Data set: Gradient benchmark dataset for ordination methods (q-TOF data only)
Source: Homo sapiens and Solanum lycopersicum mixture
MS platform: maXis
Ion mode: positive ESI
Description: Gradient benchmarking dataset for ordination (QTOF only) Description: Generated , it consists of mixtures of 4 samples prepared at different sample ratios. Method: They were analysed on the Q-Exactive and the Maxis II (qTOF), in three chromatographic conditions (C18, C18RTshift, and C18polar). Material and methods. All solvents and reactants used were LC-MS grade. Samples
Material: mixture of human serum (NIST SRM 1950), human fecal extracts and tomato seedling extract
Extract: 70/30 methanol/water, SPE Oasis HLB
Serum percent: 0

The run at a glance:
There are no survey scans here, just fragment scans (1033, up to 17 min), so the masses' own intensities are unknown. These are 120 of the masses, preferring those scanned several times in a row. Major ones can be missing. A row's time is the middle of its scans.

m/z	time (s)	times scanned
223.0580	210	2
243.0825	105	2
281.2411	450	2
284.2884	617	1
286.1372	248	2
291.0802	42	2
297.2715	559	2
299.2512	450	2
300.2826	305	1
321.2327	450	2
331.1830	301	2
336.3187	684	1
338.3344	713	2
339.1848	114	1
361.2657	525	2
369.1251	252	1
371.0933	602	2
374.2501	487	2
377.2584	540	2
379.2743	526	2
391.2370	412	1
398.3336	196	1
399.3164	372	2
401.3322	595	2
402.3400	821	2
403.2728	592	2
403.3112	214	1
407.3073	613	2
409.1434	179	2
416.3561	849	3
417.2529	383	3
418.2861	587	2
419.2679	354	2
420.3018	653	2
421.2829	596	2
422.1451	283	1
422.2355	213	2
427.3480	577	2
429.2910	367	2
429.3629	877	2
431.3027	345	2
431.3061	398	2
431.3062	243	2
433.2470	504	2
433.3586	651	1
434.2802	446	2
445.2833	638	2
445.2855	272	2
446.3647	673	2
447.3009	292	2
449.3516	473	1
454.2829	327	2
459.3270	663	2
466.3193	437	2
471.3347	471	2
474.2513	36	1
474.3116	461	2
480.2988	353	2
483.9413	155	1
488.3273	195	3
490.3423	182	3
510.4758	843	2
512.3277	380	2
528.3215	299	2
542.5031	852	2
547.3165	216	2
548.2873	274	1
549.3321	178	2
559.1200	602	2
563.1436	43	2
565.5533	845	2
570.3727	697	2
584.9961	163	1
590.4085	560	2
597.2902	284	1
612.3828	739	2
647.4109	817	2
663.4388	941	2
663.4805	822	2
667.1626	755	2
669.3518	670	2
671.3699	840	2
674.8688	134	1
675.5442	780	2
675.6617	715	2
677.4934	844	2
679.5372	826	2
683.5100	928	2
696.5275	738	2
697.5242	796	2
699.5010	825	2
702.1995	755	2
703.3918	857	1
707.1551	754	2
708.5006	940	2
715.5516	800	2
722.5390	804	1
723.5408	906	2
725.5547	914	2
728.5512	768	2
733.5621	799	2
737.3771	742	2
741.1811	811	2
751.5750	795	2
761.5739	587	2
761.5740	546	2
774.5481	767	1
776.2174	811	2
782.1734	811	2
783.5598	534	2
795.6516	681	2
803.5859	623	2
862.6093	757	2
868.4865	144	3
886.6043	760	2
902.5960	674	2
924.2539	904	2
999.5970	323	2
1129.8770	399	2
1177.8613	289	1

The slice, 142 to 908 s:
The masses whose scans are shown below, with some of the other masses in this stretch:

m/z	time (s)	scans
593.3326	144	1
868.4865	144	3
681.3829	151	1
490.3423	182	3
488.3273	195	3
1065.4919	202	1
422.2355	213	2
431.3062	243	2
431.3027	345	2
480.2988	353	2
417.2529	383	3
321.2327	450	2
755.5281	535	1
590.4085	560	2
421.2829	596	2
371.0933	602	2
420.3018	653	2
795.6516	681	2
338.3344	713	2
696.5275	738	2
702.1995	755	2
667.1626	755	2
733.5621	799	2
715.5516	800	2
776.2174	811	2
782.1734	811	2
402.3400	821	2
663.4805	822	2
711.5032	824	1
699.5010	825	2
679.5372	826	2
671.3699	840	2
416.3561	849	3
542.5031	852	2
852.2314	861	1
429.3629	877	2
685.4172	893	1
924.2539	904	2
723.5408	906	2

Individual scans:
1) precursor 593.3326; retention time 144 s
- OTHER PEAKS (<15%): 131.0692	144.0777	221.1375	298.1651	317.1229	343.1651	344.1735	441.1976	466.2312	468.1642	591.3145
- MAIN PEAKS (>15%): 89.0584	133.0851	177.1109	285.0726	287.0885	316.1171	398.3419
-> Likely formula C33H44N4O6 ([M+H]+, ion C33H45N4O6+). Confidence 0.72. Likely class: Tetrapyrroles and derivatives. This scan alone may not settle the call.
Chance of each structure for C33H44N4O6 [M+H]+: CCC1=C(C)C(=O)NC1CC1=NC(=Cc2[nH]c(CC3NC(=O)C(CC)C3C)c(C)c2CCC(=O)O)C(CCC(=O)O)=C1C (in silico) 9%; CCC=C(C)C(Cc1[nH]c(C=C2N=C(CC3NC(=O)C(C)=C3CC)C(C)=C2CCC(=O)O)c(CCC(=O)O)c1C)NC=O 3%; other 88%
Peak formulas, by exact mass: m/z 466.2312 C26H32N3O5+; m/z 441.1976 C24H29N2O6+; m/z 344.1735 C22H22N3O+; m/z 316.1171 C17H18NO5+; m/z 298.1651 C15H24NO5+; m/z 144.0777 C5H10N3O2+; m/z 131.0692 C6H11O3+

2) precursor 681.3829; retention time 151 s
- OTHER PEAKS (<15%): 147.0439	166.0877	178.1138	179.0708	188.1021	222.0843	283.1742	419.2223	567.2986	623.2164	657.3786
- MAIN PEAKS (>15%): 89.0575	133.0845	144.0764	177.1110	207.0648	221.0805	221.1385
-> Ion formula probably C36H57O12+. Another ion of the same compound would help confirm this. Confidence 0.59.
Peak formulas, by exact mass: m/z 567.2986 C33H43O8+; m/z 419.2223 C20H35O9+; m/z 283.1742 C12H27O7+; m/z 221.1385 C10H21O5+; m/z 221.0805 C12H13O4+; m/z 207.0648 C11H11O4+; m/z 179.0708 C10H11O3+; m/z 177.1110 C8H17O4+; m/z 147.0439 C9H7O2+; m/z 133.0845 C6H13O3+

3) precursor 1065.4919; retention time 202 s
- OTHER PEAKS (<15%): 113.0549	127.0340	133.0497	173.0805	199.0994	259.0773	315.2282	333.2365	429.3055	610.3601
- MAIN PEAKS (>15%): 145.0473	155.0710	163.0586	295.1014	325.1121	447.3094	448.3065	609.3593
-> Ion formula probably C50H79O24+. What was isolated is the M+2 isotope of that ion. Confidence 0.65.

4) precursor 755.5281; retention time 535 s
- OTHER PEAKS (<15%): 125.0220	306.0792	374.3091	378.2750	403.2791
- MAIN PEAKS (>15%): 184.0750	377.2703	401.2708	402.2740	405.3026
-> A weak lead: SM 36:5;O4, C41H75N2O8P, [M+H]+. Confidence 0.51.

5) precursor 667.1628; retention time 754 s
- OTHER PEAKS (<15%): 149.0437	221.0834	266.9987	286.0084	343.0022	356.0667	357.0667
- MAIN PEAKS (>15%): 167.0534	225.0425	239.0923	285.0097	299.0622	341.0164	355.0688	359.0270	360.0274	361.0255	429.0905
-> Likely siloxane background ion. Confidence 0.95.

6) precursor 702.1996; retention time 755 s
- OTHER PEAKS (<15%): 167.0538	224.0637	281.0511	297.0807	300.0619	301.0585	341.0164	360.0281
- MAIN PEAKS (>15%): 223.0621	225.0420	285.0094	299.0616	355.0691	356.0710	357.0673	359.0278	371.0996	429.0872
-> Likely siloxane background ion. Confidence 0.95.

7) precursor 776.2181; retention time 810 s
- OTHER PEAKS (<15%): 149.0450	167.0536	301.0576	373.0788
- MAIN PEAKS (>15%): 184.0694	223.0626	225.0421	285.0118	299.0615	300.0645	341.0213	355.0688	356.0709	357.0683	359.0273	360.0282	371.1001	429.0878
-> Likely siloxane background ion. Confidence 0.95.

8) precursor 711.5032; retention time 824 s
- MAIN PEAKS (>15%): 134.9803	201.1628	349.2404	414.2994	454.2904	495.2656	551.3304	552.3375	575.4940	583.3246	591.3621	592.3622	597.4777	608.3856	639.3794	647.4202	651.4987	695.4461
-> Ion formula probably C37H73N2NaO7P+. Another ion of the same compound would help confirm this. Confidence 0.54.
Peak formulas, by exact mass: m/z 552.3375 C28H52NNaO6P+; m/z 454.2904 C21H45NO7P+

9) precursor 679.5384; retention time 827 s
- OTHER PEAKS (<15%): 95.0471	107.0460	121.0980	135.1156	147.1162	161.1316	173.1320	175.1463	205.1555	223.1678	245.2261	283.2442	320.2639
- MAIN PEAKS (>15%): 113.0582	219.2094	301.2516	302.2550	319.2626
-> A weak lead: PE-Cer 34:0;O3, C36H75N2O7P, [M+H]+. This scan alone may not settle the call. Confidence 0.57.
Peak formulas, by exact mass: m/z 283.2442 C21H31+; m/z 245.2261 C18H29+; m/z 223.1678 C14H23O2+; m/z 219.2094 C16H27+; m/z 205.1555 C9H21N2O3+; m/z 175.1463 C13H19+; m/z 173.1320 C13H17+; m/z 161.1316 C12H17+; m/z 147.1162 C11H15+; m/z 135.1156 C10H15+; m/z 121.0980 C4H13N2O2+; m/z 113.0582 C6H9O2+; m/z 107.0460 C2H7N2O3+

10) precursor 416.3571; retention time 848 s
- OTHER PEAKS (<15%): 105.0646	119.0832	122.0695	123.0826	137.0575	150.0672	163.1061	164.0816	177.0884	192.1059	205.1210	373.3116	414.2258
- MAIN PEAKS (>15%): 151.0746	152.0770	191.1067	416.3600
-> Ion formula probably C27H46NO2+. This scan alone may not settle the call. Confidence 0.60.
Peak formulas, by exact mass: m/z 205.1210 C13H17O2+; m/z 191.1067 C12H15O2+; m/z 151.0746 C9H11O2+

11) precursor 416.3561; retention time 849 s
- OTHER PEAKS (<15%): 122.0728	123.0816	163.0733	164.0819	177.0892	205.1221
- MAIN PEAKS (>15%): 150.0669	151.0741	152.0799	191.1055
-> Ion formula probably C27H46NO2+. This scan alone may not settle the call. Confidence 0.57.
Peak formulas, by exact mass: m/z 191.1055 C12H15O2+; m/z 177.0892 C11H13O2+; m/z 151.0741 C9H11O2+

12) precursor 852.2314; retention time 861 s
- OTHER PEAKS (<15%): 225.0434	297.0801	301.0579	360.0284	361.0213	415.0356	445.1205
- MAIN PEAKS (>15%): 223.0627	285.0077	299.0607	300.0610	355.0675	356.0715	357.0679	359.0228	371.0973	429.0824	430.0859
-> Likely siloxane background ion. Confidence 0.95.

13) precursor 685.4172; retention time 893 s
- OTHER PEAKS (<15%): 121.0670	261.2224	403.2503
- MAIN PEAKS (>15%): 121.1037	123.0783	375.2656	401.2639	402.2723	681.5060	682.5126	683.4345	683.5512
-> Ion formula probably C42H63KO3P+. Another ion of the same compound would help confirm this.

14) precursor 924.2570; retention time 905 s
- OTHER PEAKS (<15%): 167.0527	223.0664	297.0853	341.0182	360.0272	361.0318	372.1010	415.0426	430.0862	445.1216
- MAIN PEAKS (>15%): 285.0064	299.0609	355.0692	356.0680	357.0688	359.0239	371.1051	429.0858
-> Likely siloxane background ion. Confidence 0.95.

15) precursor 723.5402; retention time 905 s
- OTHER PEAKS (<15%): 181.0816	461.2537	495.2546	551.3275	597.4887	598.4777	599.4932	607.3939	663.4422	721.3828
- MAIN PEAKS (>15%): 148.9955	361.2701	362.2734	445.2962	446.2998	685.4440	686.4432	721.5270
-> Ion formula probably C40H76NaO9+. Another ion of the same compound would help confirm this.

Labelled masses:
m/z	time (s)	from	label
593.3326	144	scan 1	probably C33H44N4O6 [M+H]+
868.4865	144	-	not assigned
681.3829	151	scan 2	tentatively C36H57O12+
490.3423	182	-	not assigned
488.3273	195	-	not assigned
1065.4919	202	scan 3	perhaps an isotope peak of C50H79O24+
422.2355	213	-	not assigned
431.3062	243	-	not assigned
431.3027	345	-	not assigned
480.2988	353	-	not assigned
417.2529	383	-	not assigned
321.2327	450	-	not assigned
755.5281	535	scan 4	tentatively SM 36:5;O4, C41H75N2O8P [M+H]+
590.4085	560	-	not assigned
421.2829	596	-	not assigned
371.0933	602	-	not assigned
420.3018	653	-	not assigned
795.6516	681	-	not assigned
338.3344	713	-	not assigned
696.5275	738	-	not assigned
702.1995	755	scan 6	probably a siloxane background ion
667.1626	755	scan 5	probably a siloxane background ion
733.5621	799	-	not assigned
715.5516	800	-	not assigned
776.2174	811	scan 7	probably a siloxane background ion
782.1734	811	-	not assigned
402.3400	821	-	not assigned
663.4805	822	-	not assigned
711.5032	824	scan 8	tentatively C37H73N2NaO7P+
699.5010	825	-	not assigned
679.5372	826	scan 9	tentatively PE-Cer 34:0;O3, C36H75N2O7P [M+H]+
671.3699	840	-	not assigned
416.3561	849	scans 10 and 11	tentatively C27H46NO2+
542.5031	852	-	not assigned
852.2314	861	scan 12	probably a siloxane background ion
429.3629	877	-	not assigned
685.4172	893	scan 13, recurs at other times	tentatively C42H63KO3P+ (perhaps background, or a peak's tail)
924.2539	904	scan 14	probably a siloxane background ion
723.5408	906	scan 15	tentatively C40H76NaO9+